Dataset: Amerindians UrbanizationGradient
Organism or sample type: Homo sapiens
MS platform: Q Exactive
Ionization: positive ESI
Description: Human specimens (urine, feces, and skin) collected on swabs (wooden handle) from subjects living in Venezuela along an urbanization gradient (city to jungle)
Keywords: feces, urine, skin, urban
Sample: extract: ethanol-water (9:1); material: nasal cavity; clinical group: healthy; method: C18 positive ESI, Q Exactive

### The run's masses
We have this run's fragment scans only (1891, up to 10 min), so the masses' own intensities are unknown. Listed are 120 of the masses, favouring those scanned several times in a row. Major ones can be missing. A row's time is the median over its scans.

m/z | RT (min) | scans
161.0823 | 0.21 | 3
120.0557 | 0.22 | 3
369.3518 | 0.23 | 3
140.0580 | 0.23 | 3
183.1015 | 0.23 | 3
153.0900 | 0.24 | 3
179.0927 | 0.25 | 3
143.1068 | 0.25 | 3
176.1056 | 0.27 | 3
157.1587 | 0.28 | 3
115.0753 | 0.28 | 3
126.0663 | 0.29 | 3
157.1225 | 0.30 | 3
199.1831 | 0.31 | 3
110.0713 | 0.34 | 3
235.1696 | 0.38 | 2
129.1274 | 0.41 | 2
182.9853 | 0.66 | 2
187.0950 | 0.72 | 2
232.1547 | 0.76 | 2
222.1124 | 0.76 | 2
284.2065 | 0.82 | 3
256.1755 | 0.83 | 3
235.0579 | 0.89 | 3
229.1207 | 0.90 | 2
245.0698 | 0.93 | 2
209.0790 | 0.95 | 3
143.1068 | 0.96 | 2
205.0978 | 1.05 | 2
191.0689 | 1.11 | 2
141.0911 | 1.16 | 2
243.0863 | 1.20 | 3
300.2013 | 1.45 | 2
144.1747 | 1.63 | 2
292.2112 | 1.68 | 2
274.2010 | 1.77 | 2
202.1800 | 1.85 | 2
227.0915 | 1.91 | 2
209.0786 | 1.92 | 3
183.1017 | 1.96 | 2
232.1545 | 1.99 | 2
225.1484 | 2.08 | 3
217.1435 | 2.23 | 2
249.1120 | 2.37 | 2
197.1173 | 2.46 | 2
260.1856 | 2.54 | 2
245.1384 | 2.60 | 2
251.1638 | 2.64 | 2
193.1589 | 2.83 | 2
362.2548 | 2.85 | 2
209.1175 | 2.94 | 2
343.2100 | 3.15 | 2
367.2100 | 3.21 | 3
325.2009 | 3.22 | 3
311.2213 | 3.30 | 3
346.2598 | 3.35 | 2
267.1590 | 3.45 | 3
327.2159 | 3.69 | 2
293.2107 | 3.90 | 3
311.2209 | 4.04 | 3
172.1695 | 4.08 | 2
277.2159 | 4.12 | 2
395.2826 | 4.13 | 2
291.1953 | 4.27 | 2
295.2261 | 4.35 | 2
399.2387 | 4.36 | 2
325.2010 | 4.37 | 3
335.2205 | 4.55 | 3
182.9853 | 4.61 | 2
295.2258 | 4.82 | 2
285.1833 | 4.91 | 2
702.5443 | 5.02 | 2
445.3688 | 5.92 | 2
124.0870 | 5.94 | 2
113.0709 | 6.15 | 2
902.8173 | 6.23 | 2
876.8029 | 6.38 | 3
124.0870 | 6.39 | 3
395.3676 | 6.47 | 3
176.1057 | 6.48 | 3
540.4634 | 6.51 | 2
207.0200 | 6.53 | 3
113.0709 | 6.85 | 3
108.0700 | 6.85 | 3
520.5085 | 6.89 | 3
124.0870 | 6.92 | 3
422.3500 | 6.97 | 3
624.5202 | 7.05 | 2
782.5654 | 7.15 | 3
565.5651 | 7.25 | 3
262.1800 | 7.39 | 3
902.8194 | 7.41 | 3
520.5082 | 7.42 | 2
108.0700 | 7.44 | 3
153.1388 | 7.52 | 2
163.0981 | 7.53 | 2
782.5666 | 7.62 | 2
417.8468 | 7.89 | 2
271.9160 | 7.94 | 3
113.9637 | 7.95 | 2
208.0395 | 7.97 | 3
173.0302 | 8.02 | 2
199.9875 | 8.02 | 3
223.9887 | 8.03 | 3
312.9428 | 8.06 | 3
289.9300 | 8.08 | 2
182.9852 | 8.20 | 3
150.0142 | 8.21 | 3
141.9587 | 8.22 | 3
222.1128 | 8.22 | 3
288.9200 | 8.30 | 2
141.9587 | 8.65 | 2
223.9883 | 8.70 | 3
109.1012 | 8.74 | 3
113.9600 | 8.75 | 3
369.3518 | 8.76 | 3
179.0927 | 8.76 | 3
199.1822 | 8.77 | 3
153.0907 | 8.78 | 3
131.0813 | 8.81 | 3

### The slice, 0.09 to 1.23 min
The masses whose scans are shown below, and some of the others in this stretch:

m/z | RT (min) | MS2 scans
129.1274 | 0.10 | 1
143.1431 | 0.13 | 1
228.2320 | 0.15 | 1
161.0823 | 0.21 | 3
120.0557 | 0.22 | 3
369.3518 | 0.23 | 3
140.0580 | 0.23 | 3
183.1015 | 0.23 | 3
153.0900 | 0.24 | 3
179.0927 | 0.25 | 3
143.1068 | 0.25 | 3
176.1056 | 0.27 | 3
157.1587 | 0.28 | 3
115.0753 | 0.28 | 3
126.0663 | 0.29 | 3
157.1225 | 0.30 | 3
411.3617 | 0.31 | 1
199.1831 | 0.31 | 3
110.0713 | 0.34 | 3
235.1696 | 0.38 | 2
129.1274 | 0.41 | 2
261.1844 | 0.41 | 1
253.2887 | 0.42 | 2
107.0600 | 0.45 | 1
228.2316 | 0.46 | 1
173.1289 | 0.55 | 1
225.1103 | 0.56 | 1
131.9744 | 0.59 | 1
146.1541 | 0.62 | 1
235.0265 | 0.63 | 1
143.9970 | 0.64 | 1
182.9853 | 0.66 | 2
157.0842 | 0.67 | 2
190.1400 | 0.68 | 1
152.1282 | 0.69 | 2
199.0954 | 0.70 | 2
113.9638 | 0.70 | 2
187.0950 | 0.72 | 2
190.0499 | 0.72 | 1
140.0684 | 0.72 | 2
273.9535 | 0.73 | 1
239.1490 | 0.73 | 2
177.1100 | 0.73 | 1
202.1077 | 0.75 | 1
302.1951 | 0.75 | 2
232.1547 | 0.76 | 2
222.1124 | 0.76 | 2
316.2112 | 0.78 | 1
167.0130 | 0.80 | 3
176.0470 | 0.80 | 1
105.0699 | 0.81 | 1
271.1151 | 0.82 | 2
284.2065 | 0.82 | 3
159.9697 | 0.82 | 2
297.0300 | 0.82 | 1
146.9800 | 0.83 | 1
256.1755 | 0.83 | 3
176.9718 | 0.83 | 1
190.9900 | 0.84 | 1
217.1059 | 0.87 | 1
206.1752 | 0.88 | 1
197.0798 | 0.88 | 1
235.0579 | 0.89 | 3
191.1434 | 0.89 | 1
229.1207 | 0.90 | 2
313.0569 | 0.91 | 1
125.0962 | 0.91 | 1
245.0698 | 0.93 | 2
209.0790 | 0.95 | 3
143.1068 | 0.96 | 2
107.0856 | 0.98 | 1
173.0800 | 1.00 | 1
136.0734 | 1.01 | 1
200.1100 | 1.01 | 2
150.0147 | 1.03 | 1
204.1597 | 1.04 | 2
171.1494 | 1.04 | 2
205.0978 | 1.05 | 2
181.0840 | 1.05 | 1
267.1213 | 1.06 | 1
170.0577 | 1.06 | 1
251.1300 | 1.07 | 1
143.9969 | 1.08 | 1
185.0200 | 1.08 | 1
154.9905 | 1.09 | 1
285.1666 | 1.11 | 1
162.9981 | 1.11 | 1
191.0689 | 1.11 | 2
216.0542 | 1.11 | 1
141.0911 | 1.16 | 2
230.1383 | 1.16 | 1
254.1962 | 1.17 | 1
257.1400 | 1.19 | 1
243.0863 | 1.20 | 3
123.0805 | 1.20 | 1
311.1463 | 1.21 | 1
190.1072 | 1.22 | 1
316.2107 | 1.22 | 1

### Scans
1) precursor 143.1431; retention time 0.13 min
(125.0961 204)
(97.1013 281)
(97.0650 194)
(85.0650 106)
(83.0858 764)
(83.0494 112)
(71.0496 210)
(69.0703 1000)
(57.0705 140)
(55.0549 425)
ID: C9H19O+; most likely C9H18O as [M+H]+. No structure assigned.
Peaks:
  55.0549: C4H7+ (loss of C5H12O)
  57.0705: C4H9+ (loss of C5H10O)
  69.0703: C5H9+ (loss of C4H10O)
  71.0496: C4H7O+ (loss of C5H12)
  83.0858: C6H11+ (loss of C3H8O)
  85.0650: C5H9O+ (loss of C4H10)
  97.1013: C7H13+ (loss of C2H6O)

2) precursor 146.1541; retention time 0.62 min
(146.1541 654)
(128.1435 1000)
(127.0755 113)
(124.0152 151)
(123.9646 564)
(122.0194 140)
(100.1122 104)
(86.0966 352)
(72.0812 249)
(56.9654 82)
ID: C8H20NO+; most likely C8H19NO as [M+H]+. No structure assigned.
Candidates for C8H19NO [M+H]+, with the chance of each:
  0.07 heptaminol, CC(N)CCCC(C)(C)O
  0.05 4-(butylamino)butan-1-ol, CCCCNCCCCO
  0.88 none of these
Peaks:
  72.0812: C4H10N+ (loss of C4H10O)
  86.0966: C5H12N+ (loss of C3H8O)
  100.1122: C6H14N+ (loss of C2H6O)
  128.1435: C8H18N+ (loss of H2O)
  146.1541: C8H20NO+ precursor

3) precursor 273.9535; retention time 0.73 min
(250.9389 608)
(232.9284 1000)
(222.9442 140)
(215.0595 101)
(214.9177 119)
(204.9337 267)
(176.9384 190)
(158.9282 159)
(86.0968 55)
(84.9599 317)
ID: Likely inorganic or metal-containing ion.

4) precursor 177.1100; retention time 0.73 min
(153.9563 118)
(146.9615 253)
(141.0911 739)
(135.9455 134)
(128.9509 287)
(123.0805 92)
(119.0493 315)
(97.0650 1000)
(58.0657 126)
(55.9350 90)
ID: Fragments with one fitting formula: 58.0657 C3H8N+. Formula: undetermined. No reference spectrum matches.

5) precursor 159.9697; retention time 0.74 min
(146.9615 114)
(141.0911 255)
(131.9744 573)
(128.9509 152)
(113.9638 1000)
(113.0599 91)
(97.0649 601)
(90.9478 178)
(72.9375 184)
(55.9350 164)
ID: Likely inorganic or metal-containing ion.

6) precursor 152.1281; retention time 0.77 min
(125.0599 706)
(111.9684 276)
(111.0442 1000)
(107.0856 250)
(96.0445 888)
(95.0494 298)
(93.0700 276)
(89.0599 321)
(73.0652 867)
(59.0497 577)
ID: Composition C6H18NO3+; not identified further.

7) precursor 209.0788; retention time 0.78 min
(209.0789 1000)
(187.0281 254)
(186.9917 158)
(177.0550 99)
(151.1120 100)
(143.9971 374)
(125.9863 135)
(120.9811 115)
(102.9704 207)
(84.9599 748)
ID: Composition C9H14NaO4+; not identified further. This ion alone may not settle the call. Much of the strong signal is not assigned to this ion.

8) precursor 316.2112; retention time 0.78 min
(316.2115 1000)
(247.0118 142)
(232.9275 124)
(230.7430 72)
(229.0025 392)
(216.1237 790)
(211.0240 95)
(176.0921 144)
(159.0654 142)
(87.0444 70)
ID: Tentative composition C16H30NO5+.
Candidates for C16H29NO5 [M+H]+, with the chance of each:
  0.13 COC(=O)CCC(=O)OCCN1C(C)(C)CC(O)CC1(C)C
  0.07 C=C(CC(=O)OC)OOCCN1C(C)(C)CC(O)CC1(C)C
  0.80 none of these
Peaks:
  87.0444: C4H7O2+
  159.0654: C7H11O4+ (loss of C9H19NO)
  176.0921: C7H14NO4+ (loss of C9H16O)
  216.1237: C10H18NO4+ (loss of C6H12O)
  316.2115: C16H30NO5+ precursor

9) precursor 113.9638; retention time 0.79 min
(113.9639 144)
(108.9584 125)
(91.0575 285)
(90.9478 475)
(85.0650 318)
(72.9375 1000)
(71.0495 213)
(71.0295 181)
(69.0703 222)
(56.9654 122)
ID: Formula: undetermined. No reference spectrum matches.

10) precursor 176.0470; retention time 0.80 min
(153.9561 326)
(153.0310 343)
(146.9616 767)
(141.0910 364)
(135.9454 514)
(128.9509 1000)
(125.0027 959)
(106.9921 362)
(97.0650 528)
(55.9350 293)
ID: Fragments with one fitting formula: 97.0650 C6H9O+. Formula: undetermined. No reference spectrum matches.

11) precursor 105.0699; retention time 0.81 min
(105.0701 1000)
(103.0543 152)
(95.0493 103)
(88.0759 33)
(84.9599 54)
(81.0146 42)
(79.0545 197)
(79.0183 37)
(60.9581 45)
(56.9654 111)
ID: Composition C8H9+; not identified further.

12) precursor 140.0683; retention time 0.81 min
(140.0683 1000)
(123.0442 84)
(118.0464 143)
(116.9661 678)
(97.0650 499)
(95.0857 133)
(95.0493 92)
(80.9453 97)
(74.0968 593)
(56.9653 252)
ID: Composition C5H11NNaO2+; not identified further. This ion alone may not settle the call. Much of the strong signal is not assigned to this ion.

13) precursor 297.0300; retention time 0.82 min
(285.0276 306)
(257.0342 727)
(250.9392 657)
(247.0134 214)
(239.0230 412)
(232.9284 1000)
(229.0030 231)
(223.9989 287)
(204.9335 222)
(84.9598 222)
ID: Likely metal adduct ion.

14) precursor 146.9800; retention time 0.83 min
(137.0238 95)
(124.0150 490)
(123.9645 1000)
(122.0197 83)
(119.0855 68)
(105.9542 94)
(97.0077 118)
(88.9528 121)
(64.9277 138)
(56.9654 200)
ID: Likely inorganic or metal-containing ion. This scan alone may not settle the call.

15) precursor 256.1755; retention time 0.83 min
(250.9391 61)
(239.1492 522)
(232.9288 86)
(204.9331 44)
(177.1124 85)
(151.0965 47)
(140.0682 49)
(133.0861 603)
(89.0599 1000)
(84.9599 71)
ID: [M+NH4]+ of C10H22O6, probably pentaethylene glycol, OCCOCCOCCOCCOCCO.
Candidates for C10H22O6 [M+NH4]+, with the chance of each:
  0.90 pentaethylene glycol, OCCOCCOCCOCCOCCO
  0.10 none of these
Peaks:
  89.0599: C4H9O2+ from *CCOCCO
  133.0861: C6H13O3+ from *CCOCCOCCO
  151.0965: C6H15O4+ from *OCCOCCOCCO
  177.1124: C8H17O4+ from *CCOCCOCCOCCO
  239.1492: C10H23O6+ (loss of NH3)

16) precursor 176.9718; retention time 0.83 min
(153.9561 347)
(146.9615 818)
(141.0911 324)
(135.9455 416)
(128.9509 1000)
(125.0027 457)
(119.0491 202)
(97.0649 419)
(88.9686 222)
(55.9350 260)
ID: Likely inorganic or metal-containing ion.

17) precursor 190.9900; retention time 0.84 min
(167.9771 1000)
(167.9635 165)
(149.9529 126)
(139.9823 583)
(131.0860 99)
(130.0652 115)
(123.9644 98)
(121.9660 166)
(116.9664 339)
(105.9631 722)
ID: Formula: undetermined. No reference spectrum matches.

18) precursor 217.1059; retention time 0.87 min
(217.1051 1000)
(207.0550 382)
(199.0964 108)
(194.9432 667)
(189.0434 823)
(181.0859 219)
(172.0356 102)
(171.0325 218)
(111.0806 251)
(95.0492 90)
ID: Losses from the precursor: H2O to 199.0964, 2 H2O to 181.0859. Fragments with one fitting formula: 111.0806 C7H11O+, 95.0492 C6H7O+. Formula: undetermined. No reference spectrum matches.

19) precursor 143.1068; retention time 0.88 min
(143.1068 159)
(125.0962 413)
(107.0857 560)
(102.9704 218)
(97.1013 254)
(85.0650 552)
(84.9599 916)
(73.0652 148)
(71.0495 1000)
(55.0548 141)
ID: C8H15O2+; most likely C8H14O2 as [M+H]+. No structure assigned.
Peaks:
  55.0548: C4H7+ (loss of C4H8O2)
  71.0495: C4H7O+ (loss of C4H8O)
  73.0652: C4H9O+ (loss of C4H6O)
  85.0650: C5H9O+ (loss of C3H6O)
  97.1013: C7H13+ (loss of CH2O2)
  107.0857: C8H11+ (loss of 2 H2O)
  125.0962: C8H13O+ (loss of H2O)
  143.1068: C8H15O2+ precursor

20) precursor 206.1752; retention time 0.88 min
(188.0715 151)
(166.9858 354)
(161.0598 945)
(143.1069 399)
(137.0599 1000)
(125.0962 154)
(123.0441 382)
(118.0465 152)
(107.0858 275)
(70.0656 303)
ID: Tentative composition C10H24NO3+.

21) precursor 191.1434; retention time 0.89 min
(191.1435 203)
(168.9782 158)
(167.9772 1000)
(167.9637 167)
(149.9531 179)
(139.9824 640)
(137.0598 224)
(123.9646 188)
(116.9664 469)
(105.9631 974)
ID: Tentative composition C13H19O+. This scan alone may not settle the call. Much of the strong signal is not assigned to this ion.

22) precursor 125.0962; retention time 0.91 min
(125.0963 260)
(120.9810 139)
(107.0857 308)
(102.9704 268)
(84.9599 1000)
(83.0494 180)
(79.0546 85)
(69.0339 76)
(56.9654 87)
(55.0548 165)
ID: Comes out with scan 19, and the two masses fit one molecule, C8H14O2, as [M+H]+ there and [M+H-H2O]+ here. That would make the ion C8H13O+.

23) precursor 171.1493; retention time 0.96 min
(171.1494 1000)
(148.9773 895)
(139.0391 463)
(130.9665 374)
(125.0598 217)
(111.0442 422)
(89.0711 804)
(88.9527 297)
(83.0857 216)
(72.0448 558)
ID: Tentative composition C9H19N2O+.

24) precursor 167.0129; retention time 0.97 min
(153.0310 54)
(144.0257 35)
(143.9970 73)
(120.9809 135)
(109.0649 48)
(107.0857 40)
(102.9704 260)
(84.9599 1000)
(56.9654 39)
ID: Likely inorganic or metal-containing ion.

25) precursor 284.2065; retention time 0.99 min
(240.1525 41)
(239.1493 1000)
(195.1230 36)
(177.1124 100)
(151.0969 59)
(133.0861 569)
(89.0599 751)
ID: [M+NH4]+ of C12H26O6; best candidate, uncertain: 3,6,9,12,15-Pentaoxaheptadecan-1-ol, CCOCCOCCOCCOCCOCCO.
Candidates for C12H26O6 [M+NH4]+, with the chance of each:
  0.55 3,6,9,12,15-Pentaoxaheptadecan-1-ol, CCOCCOCCOCCOCCOCCO
  0.45 none of these
Peaks:
  89.0599: C4H9O2+
  133.0861: C6H13O3+
  151.0969: C6H15O4+ (loss of C6H15NO2)
  239.1493: C10H23O6+ (loss of C2H7N)

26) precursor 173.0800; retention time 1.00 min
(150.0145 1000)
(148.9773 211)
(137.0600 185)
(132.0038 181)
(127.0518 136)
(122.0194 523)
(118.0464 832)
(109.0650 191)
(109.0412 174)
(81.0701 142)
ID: Tentative composition C8H13O4+. This scan alone may not settle the call. Much of the strong signal is not assigned to this ion.

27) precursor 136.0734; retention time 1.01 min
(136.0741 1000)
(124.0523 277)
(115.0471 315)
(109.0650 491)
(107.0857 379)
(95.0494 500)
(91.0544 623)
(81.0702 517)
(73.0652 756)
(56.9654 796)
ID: Composition C6H11NNaO+; not identified further. This ion alone may not settle the call.

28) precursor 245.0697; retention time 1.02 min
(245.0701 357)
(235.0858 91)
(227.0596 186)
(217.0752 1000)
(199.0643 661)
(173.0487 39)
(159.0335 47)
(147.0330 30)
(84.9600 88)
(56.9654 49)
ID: Likely metal adduct ion.

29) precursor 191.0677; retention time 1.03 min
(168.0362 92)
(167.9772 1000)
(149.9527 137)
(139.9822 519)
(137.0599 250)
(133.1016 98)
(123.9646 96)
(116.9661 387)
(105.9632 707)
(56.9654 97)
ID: Tentative composition C9H12NaO3+. This ion alone may not settle the call. Much of the strong signal is not assigned to this ion.

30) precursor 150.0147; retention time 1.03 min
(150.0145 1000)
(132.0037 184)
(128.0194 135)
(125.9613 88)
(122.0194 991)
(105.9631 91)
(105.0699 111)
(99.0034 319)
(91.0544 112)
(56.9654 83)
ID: Losses from the precursor: H2O to 132.0037, CO to 122.0194. Formula: undetermined. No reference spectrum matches.

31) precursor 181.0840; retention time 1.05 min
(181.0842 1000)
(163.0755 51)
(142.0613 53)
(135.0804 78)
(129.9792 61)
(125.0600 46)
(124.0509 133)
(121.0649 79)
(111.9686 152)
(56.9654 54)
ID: Tentative composition C8H14NaO3+. The call may need more than this one scan.

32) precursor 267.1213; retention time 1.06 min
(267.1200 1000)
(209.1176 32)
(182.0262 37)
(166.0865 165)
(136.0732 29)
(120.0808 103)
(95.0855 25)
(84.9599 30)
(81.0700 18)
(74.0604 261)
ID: Fragments with one fitting formula: 120.0808 C8H10N+, 95.0855 C7H11+, 81.0700 C6H9+, 74.0604 C3H8NO+. Commonly read as 120.0808 (phenylalanine immonium), though other structures fit. Formula: undetermined. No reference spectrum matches.

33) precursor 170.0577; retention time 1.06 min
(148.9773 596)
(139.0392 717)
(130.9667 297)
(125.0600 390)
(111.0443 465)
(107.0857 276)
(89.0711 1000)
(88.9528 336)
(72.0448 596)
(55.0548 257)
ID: Composition C9H9NNaO+; not identified further. This ion alone may not settle the call. Much of the strong signal is not assigned to this ion.

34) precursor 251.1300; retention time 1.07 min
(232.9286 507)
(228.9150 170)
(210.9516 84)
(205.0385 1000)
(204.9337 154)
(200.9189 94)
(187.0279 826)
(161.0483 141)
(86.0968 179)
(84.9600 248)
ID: Fragments with one fitting formula: 86.0968 C5H12N+. Commonly read as 86.0968 (leucine or isoleucine immonium), though other structures fit. Formula: undetermined. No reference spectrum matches.

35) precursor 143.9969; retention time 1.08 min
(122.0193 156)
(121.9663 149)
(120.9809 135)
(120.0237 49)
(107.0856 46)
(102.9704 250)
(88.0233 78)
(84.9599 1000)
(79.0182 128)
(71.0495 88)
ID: Likely inorganic or metal-containing ion.

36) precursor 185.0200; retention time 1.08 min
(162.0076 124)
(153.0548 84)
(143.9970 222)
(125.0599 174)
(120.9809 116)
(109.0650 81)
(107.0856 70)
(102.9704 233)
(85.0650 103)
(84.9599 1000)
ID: Formula: undetermined. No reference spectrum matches.

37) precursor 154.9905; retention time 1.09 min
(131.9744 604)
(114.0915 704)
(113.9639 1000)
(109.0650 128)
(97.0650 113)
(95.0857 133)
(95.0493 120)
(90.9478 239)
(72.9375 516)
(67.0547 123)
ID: Likely iron adduct ion: FeC4H7N2O+.

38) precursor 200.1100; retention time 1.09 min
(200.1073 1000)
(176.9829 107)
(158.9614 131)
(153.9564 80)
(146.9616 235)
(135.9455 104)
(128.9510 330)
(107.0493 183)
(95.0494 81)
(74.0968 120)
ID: C13H14NO+; most likely C13H13NO as [M+H]+. No structure assigned.

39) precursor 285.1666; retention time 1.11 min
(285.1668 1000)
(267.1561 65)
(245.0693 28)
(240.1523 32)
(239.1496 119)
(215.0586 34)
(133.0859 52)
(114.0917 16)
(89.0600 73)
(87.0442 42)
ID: Losses from the precursor: H2O to 267.1561. Tentative formulas, best first: C10H25N2O7+, score 0.58. If right, neutral C10H24N2O7, [M+H]+. Under C10H25N2O7+: peaks explained: 267.1561 C10H23N2O6+, 133.0859 C6H13O3+, 114.0917 C6H12NO+, 89.0600 C4H9O2+, 87.0442 C4H7O2+. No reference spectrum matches.

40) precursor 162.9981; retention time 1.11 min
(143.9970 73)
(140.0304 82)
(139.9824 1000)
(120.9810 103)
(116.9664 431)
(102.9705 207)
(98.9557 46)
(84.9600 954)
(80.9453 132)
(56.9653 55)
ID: Likely inorganic or metal-containing ion. This scan alone may not settle the call.

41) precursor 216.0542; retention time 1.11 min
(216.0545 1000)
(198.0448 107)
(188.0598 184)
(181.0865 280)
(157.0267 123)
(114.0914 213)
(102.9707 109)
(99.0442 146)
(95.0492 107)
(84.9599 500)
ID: Losses from the precursor: H2O to 198.0448, CO to 188.0598. Fragments with one fitting formula: 99.0442 C5H7O2+, 95.0492 C6H7O+. Formula: undetermined. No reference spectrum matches.

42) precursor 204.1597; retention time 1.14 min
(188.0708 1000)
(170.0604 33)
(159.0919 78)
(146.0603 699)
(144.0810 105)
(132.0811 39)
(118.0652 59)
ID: Composition C10H22NO3+; not identified further. This scan alone may not settle the call. Much of the strong signal is not assigned to this ion.

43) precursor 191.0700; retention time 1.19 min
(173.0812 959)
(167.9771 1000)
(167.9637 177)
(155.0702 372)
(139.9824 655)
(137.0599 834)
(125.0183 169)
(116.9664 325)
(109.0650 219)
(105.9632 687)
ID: Composition C11H11O3+; not identified further. This scan alone may not settle the call. Much of the strong signal is not assigned to this ion.

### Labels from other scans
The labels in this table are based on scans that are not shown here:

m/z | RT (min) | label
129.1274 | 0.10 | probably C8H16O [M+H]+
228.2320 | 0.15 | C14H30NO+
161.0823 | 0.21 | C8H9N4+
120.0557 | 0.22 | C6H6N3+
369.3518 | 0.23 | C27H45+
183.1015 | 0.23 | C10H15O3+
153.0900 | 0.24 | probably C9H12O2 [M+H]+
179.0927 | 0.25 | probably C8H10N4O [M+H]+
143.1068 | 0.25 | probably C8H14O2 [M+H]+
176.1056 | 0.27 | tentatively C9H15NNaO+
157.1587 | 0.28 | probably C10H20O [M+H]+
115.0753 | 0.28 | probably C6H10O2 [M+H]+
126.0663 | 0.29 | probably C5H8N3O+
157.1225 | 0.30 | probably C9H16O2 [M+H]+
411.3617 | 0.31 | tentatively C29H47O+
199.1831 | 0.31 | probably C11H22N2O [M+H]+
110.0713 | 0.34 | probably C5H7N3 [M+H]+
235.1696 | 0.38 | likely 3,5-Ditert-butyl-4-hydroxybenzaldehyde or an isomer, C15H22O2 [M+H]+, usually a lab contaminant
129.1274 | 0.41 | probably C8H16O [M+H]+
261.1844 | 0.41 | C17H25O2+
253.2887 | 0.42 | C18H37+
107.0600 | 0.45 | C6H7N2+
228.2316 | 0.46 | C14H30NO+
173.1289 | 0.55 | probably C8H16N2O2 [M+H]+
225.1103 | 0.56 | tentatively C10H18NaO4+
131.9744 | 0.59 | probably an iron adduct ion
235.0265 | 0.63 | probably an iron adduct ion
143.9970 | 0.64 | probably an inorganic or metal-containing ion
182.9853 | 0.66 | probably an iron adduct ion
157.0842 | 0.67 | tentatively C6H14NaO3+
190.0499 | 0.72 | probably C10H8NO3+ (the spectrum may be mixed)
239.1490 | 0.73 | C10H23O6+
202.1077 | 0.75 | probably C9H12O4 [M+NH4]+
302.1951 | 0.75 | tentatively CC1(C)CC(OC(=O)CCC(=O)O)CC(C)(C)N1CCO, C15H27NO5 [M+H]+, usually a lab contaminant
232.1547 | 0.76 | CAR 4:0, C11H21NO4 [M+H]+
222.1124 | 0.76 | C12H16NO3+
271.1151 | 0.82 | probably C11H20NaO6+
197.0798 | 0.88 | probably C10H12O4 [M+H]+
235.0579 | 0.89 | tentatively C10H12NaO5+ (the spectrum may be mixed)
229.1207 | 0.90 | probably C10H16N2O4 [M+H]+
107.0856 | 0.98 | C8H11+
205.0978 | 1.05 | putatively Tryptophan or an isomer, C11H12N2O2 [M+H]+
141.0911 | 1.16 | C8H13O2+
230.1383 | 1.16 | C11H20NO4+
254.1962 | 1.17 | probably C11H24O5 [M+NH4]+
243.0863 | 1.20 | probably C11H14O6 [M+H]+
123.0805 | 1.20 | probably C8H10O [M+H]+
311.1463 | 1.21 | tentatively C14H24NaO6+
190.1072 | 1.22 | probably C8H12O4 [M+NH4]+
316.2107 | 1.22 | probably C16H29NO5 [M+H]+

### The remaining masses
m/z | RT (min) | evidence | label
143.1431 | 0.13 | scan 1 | probably C9H18O [M+H]+
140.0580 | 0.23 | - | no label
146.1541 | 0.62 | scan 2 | probably C8H19NO [M+H]+
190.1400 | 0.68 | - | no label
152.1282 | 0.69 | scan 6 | probably C6H18NO3+
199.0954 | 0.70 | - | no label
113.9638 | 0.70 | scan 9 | no label
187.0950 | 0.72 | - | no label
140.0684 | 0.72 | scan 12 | probably C5H11NNaO2+ (the spectrum may be mixed)
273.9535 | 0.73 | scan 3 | probably an inorganic or metal-containing ion
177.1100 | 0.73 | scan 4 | no label
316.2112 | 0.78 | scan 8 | tentatively C16H30NO5+
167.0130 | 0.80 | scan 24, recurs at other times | probably an inorganic or metal-containing ion (perhaps background, or a peak's tail)
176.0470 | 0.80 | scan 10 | no label
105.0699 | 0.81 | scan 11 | probably C8H9+
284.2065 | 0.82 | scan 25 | tentatively 3,6,9,12,15-Pentaoxaheptadecan-1-ol, C12H26O6 [M+NH4]+, usually a lab contaminant
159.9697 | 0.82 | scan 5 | probably an inorganic or metal-containing ion
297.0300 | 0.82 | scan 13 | probably a metal adduct ion
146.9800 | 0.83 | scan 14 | probably an inorganic or metal-containing ion
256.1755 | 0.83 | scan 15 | likely pentaethylene glycol, C10H22O6 [M+NH4]+, usually a lab contaminant
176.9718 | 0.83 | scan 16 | probably an inorganic or metal-containing ion
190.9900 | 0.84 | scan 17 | no label
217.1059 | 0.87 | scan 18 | no label
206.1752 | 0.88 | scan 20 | tentatively C10H24NO3+
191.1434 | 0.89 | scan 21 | tentatively C13H19O+ (the spectrum may be mixed)
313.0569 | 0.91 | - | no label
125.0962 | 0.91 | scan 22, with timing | probably [M+H-H2O]+ of the molecule that gives 143.1068 (C8H14O2)
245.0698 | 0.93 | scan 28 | probably a metal adduct ion
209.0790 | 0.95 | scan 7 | probably C9H14NaO4+ (the spectrum may be mixed)
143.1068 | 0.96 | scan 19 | probably C8H14O2 [M+H]+
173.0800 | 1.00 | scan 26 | tentatively C8H13O4+ (the spectrum may be mixed)
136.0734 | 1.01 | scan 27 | probably C6H11NNaO+
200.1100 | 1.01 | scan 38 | probably C13H13NO [M+H]+
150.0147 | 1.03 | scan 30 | no label
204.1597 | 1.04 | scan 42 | probably C10H22NO3+ (the spectrum may be mixed)
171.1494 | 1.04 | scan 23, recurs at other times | tentatively C9H19N2O+ (perhaps background, or a peak's tail)
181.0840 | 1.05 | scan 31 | tentatively C8H14NaO3+
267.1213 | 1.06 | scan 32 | no label
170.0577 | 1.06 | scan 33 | probably C9H9NNaO+ (the spectrum may be mixed)
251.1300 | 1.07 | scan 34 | no label
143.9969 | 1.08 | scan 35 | probably an inorganic or metal-containing ion
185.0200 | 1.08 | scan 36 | no label
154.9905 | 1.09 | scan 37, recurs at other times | probably an iron adduct ion (perhaps background, or a peak's tail)
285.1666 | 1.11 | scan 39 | no label
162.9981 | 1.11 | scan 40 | probably an inorganic or metal-containing ion
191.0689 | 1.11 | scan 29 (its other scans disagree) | tentatively C9H12NaO3+ (the spectrum may be mixed)
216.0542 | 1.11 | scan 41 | no label
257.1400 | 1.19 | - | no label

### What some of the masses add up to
- At 0.96 min, 2 masses probably come from one molecule, C8H14O2: 143.1068 [M+H]+ and 125.0962 [M+H-H2O]+.